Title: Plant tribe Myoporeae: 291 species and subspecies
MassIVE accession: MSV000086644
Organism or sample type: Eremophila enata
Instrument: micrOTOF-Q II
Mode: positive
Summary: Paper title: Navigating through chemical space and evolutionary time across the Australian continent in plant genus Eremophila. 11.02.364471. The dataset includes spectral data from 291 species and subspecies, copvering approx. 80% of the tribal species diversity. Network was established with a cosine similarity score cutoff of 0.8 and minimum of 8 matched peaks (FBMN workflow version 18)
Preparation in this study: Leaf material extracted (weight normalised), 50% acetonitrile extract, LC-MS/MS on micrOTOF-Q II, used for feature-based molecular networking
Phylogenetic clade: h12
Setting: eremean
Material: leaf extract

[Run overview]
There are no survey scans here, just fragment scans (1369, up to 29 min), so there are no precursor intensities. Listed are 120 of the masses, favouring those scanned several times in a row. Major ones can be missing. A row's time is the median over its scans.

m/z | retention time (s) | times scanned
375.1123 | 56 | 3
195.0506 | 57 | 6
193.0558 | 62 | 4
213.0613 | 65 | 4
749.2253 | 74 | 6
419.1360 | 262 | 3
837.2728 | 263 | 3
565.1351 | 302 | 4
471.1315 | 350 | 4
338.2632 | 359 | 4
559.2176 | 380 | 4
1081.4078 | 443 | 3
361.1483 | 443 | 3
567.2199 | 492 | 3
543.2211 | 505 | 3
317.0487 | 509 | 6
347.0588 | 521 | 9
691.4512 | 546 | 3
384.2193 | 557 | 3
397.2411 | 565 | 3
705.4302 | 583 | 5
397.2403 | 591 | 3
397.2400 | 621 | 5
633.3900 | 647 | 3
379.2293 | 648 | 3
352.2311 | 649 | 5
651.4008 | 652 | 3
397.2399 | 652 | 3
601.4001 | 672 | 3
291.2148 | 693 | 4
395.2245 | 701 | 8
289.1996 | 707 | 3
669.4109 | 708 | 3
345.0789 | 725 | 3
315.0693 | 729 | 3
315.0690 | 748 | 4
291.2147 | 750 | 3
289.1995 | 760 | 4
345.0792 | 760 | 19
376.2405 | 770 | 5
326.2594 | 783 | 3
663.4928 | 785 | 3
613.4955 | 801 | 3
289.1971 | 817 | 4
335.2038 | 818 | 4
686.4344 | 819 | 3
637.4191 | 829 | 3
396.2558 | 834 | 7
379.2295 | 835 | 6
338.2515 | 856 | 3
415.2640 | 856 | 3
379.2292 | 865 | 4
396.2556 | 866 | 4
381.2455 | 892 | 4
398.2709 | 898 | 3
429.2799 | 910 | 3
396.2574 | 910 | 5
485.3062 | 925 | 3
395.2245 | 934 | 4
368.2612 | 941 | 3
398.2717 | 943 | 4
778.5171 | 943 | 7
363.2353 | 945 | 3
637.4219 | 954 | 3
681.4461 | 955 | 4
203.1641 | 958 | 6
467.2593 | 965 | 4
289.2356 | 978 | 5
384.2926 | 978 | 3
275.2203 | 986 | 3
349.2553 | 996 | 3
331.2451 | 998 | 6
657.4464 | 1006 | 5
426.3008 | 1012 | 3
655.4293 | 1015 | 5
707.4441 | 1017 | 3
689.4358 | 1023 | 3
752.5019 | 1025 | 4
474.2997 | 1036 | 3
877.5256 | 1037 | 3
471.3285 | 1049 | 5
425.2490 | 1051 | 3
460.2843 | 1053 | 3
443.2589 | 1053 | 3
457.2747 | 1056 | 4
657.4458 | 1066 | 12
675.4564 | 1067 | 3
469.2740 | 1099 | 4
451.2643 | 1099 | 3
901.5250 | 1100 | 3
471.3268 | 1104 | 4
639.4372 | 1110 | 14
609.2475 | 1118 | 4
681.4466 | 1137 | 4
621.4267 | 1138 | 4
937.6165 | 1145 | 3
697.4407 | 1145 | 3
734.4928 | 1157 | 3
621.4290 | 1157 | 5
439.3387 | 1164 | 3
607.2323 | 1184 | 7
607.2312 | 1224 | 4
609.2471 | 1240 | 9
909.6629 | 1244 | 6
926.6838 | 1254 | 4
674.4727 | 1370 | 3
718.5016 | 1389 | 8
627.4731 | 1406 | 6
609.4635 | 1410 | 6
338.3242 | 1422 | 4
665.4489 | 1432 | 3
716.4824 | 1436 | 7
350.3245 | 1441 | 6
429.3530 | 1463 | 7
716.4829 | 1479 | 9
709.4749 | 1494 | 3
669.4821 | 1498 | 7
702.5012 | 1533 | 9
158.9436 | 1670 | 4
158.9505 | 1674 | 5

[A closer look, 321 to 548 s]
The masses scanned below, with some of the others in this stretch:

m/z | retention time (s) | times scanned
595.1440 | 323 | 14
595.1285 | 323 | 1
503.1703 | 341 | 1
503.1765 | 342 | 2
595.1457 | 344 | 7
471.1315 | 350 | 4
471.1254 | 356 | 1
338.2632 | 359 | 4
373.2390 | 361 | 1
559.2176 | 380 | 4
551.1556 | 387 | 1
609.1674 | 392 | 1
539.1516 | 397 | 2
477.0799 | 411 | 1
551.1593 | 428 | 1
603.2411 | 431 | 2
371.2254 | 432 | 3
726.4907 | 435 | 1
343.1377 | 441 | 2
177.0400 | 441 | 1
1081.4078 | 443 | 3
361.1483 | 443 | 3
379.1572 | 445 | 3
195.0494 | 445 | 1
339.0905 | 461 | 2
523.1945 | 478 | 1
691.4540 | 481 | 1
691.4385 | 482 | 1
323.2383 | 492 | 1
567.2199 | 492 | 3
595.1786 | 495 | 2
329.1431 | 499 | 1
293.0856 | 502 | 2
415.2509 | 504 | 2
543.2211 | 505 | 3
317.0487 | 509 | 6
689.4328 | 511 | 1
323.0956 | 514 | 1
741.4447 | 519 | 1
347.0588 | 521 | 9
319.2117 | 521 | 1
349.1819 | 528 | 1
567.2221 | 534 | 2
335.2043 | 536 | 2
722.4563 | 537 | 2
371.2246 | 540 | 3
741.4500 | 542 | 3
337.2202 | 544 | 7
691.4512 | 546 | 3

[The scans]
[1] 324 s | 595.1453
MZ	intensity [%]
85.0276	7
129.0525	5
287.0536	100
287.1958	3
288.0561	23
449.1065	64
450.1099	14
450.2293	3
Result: C30H27O13+; most likely C30H26O13 as [M+H]+. No structure assigned. Confidence 0.73. Class: Flavonoids.
Possible structures for C30H26O13 [M+H]+ (probability):
  Tiliroside, O=C(C=Cc1ccc(O)cc1)OCC1OC(Oc2c(-c3ccc(O)cc3)oc3cc(O)cc(O)c3c2=O)C(O)C(O)C1O, p=0.10
  buddlenoid A, O=C(C=Cc1ccc(O)cc1)OCC1OC(Oc2cc(O)c3c(=O)c(O)c(-c4ccc(O)cc4)oc3c2)C(O)C(O)C1O, p=0.05
  O=C(C=Cc1ccc(O)cc1)OCC1OC(Oc2cc3c(O)cc(=O)cc-3oc2-c2ccc(O)c(O)c2)C(O)C(O)C1O, p=0.04
  7-O-(4-Hydroxycinnamoyl) astragalin, O=C(C=Cc1ccc(O)cc1)Oc1cc(O)c2c(=O)c(OC3OC(CO)C(O)C(O)C3O)c(-c3ccc(O)cc3)oc2c1, p=0.03
  not listed, p=0.78

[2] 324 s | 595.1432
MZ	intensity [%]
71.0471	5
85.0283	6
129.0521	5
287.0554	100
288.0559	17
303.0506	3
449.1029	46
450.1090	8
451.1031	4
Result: C30H27O13+; most likely C30H26O13 as [M+H]+. No structure assigned. Confidence 0.73. Class: Flavonoids.
Possible structures for C30H26O13 [M+H]+ (probability):
  Tiliroside, O=C(C=Cc1ccc(O)cc1)OCC1OC(Oc2c(-c3ccc(O)cc3)oc3cc(O)cc(O)c3c2=O)C(O)C(O)C1O, p=0.10
  buddlenoid A, O=C(C=Cc1ccc(O)cc1)OCC1OC(Oc2cc(O)c3c(=O)c(O)c(-c4ccc(O)cc4)oc3c2)C(O)C(O)C1O, p=0.05
  O=C(C=Cc1ccc(O)cc1)OCC1OC(Oc2cc3c(O)cc(=O)cc-3oc2-c2ccc(O)c(O)c2)C(O)C(O)C1O, p=0.04
  7-O-(4-Hydroxycinnamoyl) astragalin, O=C(C=Cc1ccc(O)cc1)Oc1cc(O)c2c(=O)c(OC3OC(CO)C(O)C(O)C3O)c(-c3ccc(O)cc3)oc2c1, p=0.03
  not listed, p=0.78

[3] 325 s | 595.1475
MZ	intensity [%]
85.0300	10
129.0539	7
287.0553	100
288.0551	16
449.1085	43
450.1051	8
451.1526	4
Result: C30H27O13+; most likely C30H26O13 as [M+H]+. No structure assigned. Confidence 0.73. Class: Flavonoids.
Possible structures for C30H26O13 [M+H]+ (probability):
  Tiliroside, O=C(C=Cc1ccc(O)cc1)OCC1OC(Oc2c(-c3ccc(O)cc3)oc3cc(O)cc(O)c3c2=O)C(O)C(O)C1O, p=0.10
  buddlenoid A, O=C(C=Cc1ccc(O)cc1)OCC1OC(Oc2cc(O)c3c(=O)c(O)c(-c4ccc(O)cc4)oc3c2)C(O)C(O)C1O, p=0.05
  O=C(C=Cc1ccc(O)cc1)OCC1OC(Oc2cc3c(O)cc(=O)cc-3oc2-c2ccc(O)c(O)c2)C(O)C(O)C1O, p=0.04
  7-O-(4-Hydroxycinnamoyl) astragalin, O=C(C=Cc1ccc(O)cc1)Oc1cc(O)c2c(=O)c(OC3OC(CO)C(O)C(O)C3O)c(-c3ccc(O)cc3)oc2c1, p=0.03
  not listed, p=0.78

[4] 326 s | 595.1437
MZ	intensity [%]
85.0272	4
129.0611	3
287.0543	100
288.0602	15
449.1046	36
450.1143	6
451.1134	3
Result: C30H27O13+; most likely C30H26O13 as [M+H]+. No structure assigned. Confidence 0.72. Class: Flavonoids.
Possible structures for C30H26O13 [M+H]+ (probability):
  Tiliroside, O=C(C=Cc1ccc(O)cc1)OCC1OC(Oc2c(-c3ccc(O)cc3)oc3cc(O)cc(O)c3c2=O)C(O)C(O)C1O, p=0.10
  buddlenoid A, O=C(C=Cc1ccc(O)cc1)OCC1OC(Oc2cc(O)c3c(=O)c(O)c(-c4ccc(O)cc4)oc3c2)C(O)C(O)C1O, p=0.05
  O=C(C=Cc1ccc(O)cc1)OCC1OC(Oc2cc3c(O)cc(=O)cc-3oc2-c2ccc(O)c(O)c2)C(O)C(O)C1O, p=0.04
  7-O-(4-Hydroxycinnamoyl) astragalin, O=C(C=Cc1ccc(O)cc1)Oc1cc(O)c2c(=O)c(OC3OC(CO)C(O)C(O)C3O)c(-c3ccc(O)cc3)oc2c1, p=0.03
  not listed, p=0.78

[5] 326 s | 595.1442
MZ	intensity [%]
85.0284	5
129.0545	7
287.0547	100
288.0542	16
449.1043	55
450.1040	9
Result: C30H27O13+; most likely C30H26O13 as [M+H]+. No structure assigned. Confidence 0.73. Class: Flavonoids.
Possible structures for C30H26O13 [M+H]+ (probability):
  Tiliroside, O=C(C=Cc1ccc(O)cc1)OCC1OC(Oc2c(-c3ccc(O)cc3)oc3cc(O)cc(O)c3c2=O)C(O)C(O)C1O, p=0.10
  buddlenoid A, O=C(C=Cc1ccc(O)cc1)OCC1OC(Oc2cc(O)c3c(=O)c(O)c(-c4ccc(O)cc4)oc3c2)C(O)C(O)C1O, p=0.05
  O=C(C=Cc1ccc(O)cc1)OCC1OC(Oc2cc3c(O)cc(=O)cc-3oc2-c2ccc(O)c(O)c2)C(O)C(O)C1O, p=0.04
  7-O-(4-Hydroxycinnamoyl) astragalin, O=C(C=Cc1ccc(O)cc1)Oc1cc(O)c2c(=O)c(OC3OC(CO)C(O)C(O)C3O)c(-c3ccc(O)cc3)oc2c1, p=0.03
  not listed, p=0.78

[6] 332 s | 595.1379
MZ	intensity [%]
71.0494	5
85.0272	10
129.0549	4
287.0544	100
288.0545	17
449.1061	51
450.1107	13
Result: C30H27O13+; most likely C30H26O13 as [M+H]+. No structure assigned. Confidence 0.73. Class: Flavonoids.
Possible structures for C30H26O13 [M+H]+ (probability):
  Tiliroside, O=C(C=Cc1ccc(O)cc1)OCC1OC(Oc2c(-c3ccc(O)cc3)oc3cc(O)cc(O)c3c2=O)C(O)C(O)C1O, p=0.10
  buddlenoid A, O=C(C=Cc1ccc(O)cc1)OCC1OC(Oc2cc(O)c3c(=O)c(O)c(-c4ccc(O)cc4)oc3c2)C(O)C(O)C1O, p=0.05
  O=C(C=Cc1ccc(O)cc1)OCC1OC(Oc2cc3c(O)cc(=O)cc-3oc2-c2ccc(O)c(O)c2)C(O)C(O)C1O, p=0.04
  7-O-(4-Hydroxycinnamoyl) astragalin, O=C(C=Cc1ccc(O)cc1)Oc1cc(O)c2c(=O)c(OC3OC(CO)C(O)C(O)C3O)c(-c3ccc(O)cc3)oc2c1, p=0.03
  not listed, p=0.78

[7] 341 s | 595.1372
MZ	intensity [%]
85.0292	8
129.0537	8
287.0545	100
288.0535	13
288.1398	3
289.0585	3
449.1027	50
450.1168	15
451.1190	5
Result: C30H27O13+; most likely C30H26O13 as [M+H]+. No structure assigned. Confidence 0.73. Class: Flavonoids.
Possible structures for C30H26O13 [M+H]+ (probability):
  Tiliroside, O=C(C=Cc1ccc(O)cc1)OCC1OC(Oc2c(-c3ccc(O)cc3)oc3cc(O)cc(O)c3c2=O)C(O)C(O)C1O, p=0.10
  buddlenoid A, O=C(C=Cc1ccc(O)cc1)OCC1OC(Oc2cc(O)c3c(=O)c(O)c(-c4ccc(O)cc4)oc3c2)C(O)C(O)C1O, p=0.05
  O=C(C=Cc1ccc(O)cc1)OCC1OC(Oc2cc3c(O)cc(=O)cc-3oc2-c2ccc(O)c(O)c2)C(O)C(O)C1O, p=0.04
  7-O-(4-Hydroxycinnamoyl) astragalin, O=C(C=Cc1ccc(O)cc1)Oc1cc(O)c2c(=O)c(OC3OC(CO)C(O)C(O)C3O)c(-c3ccc(O)cc3)oc2c1, p=0.03
  not listed, p=0.78

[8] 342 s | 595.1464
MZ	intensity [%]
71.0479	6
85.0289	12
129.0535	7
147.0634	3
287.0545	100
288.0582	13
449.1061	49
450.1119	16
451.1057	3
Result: C30H27O13+; most likely C30H26O13 as [M+H]+. No structure assigned. Confidence 0.73. Class: Flavonoids.
Possible structures for C30H26O13 [M+H]+ (probability):
  Tiliroside, O=C(C=Cc1ccc(O)cc1)OCC1OC(Oc2c(-c3ccc(O)cc3)oc3cc(O)cc(O)c3c2=O)C(O)C(O)C1O, p=0.10
  buddlenoid A, O=C(C=Cc1ccc(O)cc1)OCC1OC(Oc2cc(O)c3c(=O)c(O)c(-c4ccc(O)cc4)oc3c2)C(O)C(O)C1O, p=0.05
  O=C(C=Cc1ccc(O)cc1)OCC1OC(Oc2cc3c(O)cc(=O)cc-3oc2-c2ccc(O)c(O)c2)C(O)C(O)C1O, p=0.04
  7-O-(4-Hydroxycinnamoyl) astragalin, O=C(C=Cc1ccc(O)cc1)Oc1cc(O)c2c(=O)c(OC3OC(CO)C(O)C(O)C3O)c(-c3ccc(O)cc3)oc2c1, p=0.03
  not listed, p=0.78

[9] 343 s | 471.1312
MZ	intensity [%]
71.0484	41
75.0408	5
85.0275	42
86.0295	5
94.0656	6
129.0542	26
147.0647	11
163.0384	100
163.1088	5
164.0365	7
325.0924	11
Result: Reads as metal adduct ion. Confidence 0.58.

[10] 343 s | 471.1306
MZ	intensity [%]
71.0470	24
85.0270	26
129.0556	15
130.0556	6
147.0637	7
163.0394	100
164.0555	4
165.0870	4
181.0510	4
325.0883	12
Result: Reads as metal adduct ion. Confidence 0.58.

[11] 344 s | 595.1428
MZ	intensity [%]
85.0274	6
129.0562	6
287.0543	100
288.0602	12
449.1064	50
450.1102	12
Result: C30H27O13+; most likely C30H26O13 as [M+H]+. No structure assigned. Confidence 0.73. Class: Flavonoids.
Possible structures for C30H26O13 [M+H]+ (probability):
  Tiliroside, O=C(C=Cc1ccc(O)cc1)OCC1OC(Oc2c(-c3ccc(O)cc3)oc3cc(O)cc(O)c3c2=O)C(O)C(O)C1O, p=0.10
  buddlenoid A, O=C(C=Cc1ccc(O)cc1)OCC1OC(Oc2cc(O)c3c(=O)c(O)c(-c4ccc(O)cc4)oc3c2)C(O)C(O)C1O, p=0.05
  O=C(C=Cc1ccc(O)cc1)OCC1OC(Oc2cc3c(O)cc(=O)cc-3oc2-c2ccc(O)c(O)c2)C(O)C(O)C1O, p=0.04
  7-O-(4-Hydroxycinnamoyl) astragalin, O=C(C=Cc1ccc(O)cc1)Oc1cc(O)c2c(=O)c(OC3OC(CO)C(O)C(O)C3O)c(-c3ccc(O)cc3)oc2c1, p=0.03
  not listed, p=0.78

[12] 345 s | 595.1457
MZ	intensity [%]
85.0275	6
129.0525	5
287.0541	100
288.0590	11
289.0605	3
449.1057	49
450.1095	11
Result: C30H27O13+; most likely C30H26O13 as [M+H]+. No structure assigned. Confidence 0.73. Class: Flavonoids.
Possible structures for C30H26O13 [M+H]+ (probability):
  Tiliroside, O=C(C=Cc1ccc(O)cc1)OCC1OC(Oc2c(-c3ccc(O)cc3)oc3cc(O)cc(O)c3c2=O)C(O)C(O)C1O, p=0.10
  buddlenoid A, O=C(C=Cc1ccc(O)cc1)OCC1OC(Oc2cc(O)c3c(=O)c(O)c(-c4ccc(O)cc4)oc3c2)C(O)C(O)C1O, p=0.05
  O=C(C=Cc1ccc(O)cc1)OCC1OC(Oc2cc3c(O)cc(=O)cc-3oc2-c2ccc(O)c(O)c2)C(O)C(O)C1O, p=0.04
  7-O-(4-Hydroxycinnamoyl) astragalin, O=C(C=Cc1ccc(O)cc1)Oc1cc(O)c2c(=O)c(OC3OC(CO)C(O)C(O)C3O)c(-c3ccc(O)cc3)oc2c1, p=0.03
  not listed, p=0.78

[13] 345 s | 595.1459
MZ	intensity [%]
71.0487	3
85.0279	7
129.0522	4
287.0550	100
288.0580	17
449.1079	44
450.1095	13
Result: C30H27O13+; most likely C30H26O13 as [M+H]+. No structure assigned. Confidence 0.73. Class: Flavonoids.
Possible structures for C30H26O13 [M+H]+ (probability):
  Tiliroside, O=C(C=Cc1ccc(O)cc1)OCC1OC(Oc2c(-c3ccc(O)cc3)oc3cc(O)cc(O)c3c2=O)C(O)C(O)C1O, p=0.10
  buddlenoid A, O=C(C=Cc1ccc(O)cc1)OCC1OC(Oc2cc(O)c3c(=O)c(O)c(-c4ccc(O)cc4)oc3c2)C(O)C(O)C1O, p=0.05
  O=C(C=Cc1ccc(O)cc1)OCC1OC(Oc2cc3c(O)cc(=O)cc-3oc2-c2ccc(O)c(O)c2)C(O)C(O)C1O, p=0.04
  7-O-(4-Hydroxycinnamoyl) astragalin, O=C(C=Cc1ccc(O)cc1)Oc1cc(O)c2c(=O)c(OC3OC(CO)C(O)C(O)C3O)c(-c3ccc(O)cc3)oc2c1, p=0.03
  not listed, p=0.78

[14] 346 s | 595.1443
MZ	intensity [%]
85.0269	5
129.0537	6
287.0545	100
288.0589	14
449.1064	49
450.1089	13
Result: C30H27O13+; most likely C30H26O13 as [M+H]+. No structure assigned. Confidence 0.73. Class: Flavonoids.
Possible structures for C30H26O13 [M+H]+ (probability):
  Tiliroside, O=C(C=Cc1ccc(O)cc1)OCC1OC(Oc2c(-c3ccc(O)cc3)oc3cc(O)cc(O)c3c2=O)C(O)C(O)C1O, p=0.10
  buddlenoid A, O=C(C=Cc1ccc(O)cc1)OCC1OC(Oc2cc(O)c3c(=O)c(O)c(-c4ccc(O)cc4)oc3c2)C(O)C(O)C1O, p=0.05
  O=C(C=Cc1ccc(O)cc1)OCC1OC(Oc2cc3c(O)cc(=O)cc-3oc2-c2ccc(O)c(O)c2)C(O)C(O)C1O, p=0.04
  7-O-(4-Hydroxycinnamoyl) astragalin, O=C(C=Cc1ccc(O)cc1)Oc1cc(O)c2c(=O)c(OC3OC(CO)C(O)C(O)C3O)c(-c3ccc(O)cc3)oc2c1, p=0.03
  not listed, p=0.78

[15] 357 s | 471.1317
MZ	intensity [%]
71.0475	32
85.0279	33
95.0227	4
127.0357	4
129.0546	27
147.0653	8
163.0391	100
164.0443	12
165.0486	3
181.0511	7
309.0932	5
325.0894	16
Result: Reads as metal adduct ion. Confidence 0.58.

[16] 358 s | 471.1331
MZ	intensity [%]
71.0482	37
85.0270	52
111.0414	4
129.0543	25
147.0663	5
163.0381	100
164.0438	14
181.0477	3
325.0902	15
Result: Reads as metal adduct ion. Confidence 0.58.

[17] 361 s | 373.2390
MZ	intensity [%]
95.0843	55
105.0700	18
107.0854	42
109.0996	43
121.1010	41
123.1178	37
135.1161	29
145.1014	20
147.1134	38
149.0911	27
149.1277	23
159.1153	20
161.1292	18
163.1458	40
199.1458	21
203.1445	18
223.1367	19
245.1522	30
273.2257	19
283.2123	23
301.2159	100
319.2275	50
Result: Best ion formula, uncertain: C23H33O4+. Confidence 0.60.

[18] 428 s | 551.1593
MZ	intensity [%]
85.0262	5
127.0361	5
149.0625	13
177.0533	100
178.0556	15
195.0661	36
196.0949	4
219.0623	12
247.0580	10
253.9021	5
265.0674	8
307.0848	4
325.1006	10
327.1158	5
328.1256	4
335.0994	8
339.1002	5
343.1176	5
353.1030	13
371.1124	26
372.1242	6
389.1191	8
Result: Best ion formula, uncertain: C22H31O16+. Another ion of the same compound would help confirm this. Confidence 0.80.

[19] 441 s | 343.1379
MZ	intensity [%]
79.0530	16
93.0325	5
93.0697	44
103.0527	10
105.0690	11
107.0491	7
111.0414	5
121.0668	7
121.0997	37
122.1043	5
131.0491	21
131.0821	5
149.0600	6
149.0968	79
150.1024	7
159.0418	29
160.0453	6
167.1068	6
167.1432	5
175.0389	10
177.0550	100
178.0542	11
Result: Peaks explained: 177.0550 C10H9O3+, 149.0968 C10H13O+. Best ion formula, uncertain: C16H23O8+. Confidence 0.71.

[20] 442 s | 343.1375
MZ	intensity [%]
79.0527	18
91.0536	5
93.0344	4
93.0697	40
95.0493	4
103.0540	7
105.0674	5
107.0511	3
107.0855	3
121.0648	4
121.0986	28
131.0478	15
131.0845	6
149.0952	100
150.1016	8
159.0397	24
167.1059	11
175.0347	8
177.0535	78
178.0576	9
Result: Precursor loses C6H8O6 to 167.1059. Best ion formula, uncertain: C16H23O8+. Confidence 0.71.

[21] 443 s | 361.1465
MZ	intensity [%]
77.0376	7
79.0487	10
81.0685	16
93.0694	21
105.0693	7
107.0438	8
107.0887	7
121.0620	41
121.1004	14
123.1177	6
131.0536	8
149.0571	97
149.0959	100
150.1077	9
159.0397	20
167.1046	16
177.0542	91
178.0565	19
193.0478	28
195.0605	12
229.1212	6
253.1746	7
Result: Best ion formula, uncertain: C16H25O9+. Another ion of the same compound would help confirm this. Confidence 0.54.

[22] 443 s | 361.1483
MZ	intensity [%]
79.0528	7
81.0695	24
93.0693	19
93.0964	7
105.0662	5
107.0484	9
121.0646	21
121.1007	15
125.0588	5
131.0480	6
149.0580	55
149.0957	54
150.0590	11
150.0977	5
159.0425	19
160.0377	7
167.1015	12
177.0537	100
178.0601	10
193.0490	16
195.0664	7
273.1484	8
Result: Best ion formula, uncertain: C16H25O9+. Another ion of the same compound would help confirm this. Confidence 0.67.

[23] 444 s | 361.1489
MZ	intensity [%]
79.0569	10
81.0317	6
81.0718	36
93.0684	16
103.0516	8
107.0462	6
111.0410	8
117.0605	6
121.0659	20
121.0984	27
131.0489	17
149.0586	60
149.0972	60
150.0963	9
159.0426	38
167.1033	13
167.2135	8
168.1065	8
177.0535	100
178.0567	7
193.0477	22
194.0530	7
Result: Best ion formula, uncertain: C16H25O9+. Another ion of the same compound would help confirm this. Confidence 0.64.

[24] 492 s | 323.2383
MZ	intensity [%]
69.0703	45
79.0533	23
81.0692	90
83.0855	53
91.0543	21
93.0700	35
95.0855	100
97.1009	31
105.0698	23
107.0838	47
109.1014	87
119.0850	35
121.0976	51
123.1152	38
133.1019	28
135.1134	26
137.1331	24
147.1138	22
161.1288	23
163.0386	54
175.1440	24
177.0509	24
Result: Best ion formula, uncertain: C16H35O6+. The call may need more than this one scan. Confidence 0.69.

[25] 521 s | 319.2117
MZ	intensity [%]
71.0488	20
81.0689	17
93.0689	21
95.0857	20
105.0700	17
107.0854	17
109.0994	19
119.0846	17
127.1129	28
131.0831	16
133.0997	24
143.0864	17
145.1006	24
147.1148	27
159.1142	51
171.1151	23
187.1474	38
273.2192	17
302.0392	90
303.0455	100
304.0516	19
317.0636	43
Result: Best ion formula, uncertain: C16H31O6+. The call may need more than this one scan. Confidence 0.55.

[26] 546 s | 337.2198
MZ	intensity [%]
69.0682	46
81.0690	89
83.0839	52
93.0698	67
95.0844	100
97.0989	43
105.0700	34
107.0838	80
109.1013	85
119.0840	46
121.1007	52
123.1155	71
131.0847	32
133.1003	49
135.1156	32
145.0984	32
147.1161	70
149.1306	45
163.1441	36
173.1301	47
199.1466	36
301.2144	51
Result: Best ion formula, uncertain: C17H29N4O3+. The call may need more than this one scan. Confidence 0.52.

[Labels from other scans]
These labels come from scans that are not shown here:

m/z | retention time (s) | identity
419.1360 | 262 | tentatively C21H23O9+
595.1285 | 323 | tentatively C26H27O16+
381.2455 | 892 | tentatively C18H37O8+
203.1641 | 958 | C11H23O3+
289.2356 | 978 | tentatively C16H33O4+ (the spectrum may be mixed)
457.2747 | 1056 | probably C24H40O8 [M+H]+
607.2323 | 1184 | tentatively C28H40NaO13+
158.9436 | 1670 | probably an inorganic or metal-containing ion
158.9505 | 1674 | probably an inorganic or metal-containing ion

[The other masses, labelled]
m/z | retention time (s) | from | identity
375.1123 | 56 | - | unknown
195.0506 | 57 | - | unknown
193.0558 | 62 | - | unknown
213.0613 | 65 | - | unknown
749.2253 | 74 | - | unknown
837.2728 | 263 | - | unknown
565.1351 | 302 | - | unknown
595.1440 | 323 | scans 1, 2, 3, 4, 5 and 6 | probably C30H26O13 [M+H]+
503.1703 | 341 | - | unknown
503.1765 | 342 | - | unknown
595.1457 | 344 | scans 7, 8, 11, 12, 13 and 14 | probably C30H26O13 [M+H]+
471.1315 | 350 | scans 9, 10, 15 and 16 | probably a metal adduct ion
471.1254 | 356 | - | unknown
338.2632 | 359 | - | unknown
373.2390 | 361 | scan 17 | tentatively C23H33O4+
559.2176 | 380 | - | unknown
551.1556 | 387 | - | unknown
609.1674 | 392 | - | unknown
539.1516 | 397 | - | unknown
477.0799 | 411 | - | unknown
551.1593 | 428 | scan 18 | tentatively C22H31O16+
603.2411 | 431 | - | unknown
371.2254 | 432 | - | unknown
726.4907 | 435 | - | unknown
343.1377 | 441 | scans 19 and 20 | tentatively C16H23O8+
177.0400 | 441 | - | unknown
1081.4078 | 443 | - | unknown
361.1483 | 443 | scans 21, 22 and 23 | tentatively C16H25O9+
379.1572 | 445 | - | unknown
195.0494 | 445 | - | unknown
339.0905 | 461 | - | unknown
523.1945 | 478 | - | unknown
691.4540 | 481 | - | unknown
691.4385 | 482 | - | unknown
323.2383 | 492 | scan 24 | tentatively C16H35O6+
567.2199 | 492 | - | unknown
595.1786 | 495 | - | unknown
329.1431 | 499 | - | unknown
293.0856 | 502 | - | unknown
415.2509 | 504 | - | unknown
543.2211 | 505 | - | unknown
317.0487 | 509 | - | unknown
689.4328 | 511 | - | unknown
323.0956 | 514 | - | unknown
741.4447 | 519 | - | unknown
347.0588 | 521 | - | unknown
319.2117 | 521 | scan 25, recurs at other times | tentatively C16H31O6+ (perhaps background, or a peak's tail)
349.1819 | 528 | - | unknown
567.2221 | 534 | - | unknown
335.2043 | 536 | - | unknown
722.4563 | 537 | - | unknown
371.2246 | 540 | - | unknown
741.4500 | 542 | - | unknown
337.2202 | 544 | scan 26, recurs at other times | tentatively C17H29N4O3+ (perhaps background, or a peak's tail)
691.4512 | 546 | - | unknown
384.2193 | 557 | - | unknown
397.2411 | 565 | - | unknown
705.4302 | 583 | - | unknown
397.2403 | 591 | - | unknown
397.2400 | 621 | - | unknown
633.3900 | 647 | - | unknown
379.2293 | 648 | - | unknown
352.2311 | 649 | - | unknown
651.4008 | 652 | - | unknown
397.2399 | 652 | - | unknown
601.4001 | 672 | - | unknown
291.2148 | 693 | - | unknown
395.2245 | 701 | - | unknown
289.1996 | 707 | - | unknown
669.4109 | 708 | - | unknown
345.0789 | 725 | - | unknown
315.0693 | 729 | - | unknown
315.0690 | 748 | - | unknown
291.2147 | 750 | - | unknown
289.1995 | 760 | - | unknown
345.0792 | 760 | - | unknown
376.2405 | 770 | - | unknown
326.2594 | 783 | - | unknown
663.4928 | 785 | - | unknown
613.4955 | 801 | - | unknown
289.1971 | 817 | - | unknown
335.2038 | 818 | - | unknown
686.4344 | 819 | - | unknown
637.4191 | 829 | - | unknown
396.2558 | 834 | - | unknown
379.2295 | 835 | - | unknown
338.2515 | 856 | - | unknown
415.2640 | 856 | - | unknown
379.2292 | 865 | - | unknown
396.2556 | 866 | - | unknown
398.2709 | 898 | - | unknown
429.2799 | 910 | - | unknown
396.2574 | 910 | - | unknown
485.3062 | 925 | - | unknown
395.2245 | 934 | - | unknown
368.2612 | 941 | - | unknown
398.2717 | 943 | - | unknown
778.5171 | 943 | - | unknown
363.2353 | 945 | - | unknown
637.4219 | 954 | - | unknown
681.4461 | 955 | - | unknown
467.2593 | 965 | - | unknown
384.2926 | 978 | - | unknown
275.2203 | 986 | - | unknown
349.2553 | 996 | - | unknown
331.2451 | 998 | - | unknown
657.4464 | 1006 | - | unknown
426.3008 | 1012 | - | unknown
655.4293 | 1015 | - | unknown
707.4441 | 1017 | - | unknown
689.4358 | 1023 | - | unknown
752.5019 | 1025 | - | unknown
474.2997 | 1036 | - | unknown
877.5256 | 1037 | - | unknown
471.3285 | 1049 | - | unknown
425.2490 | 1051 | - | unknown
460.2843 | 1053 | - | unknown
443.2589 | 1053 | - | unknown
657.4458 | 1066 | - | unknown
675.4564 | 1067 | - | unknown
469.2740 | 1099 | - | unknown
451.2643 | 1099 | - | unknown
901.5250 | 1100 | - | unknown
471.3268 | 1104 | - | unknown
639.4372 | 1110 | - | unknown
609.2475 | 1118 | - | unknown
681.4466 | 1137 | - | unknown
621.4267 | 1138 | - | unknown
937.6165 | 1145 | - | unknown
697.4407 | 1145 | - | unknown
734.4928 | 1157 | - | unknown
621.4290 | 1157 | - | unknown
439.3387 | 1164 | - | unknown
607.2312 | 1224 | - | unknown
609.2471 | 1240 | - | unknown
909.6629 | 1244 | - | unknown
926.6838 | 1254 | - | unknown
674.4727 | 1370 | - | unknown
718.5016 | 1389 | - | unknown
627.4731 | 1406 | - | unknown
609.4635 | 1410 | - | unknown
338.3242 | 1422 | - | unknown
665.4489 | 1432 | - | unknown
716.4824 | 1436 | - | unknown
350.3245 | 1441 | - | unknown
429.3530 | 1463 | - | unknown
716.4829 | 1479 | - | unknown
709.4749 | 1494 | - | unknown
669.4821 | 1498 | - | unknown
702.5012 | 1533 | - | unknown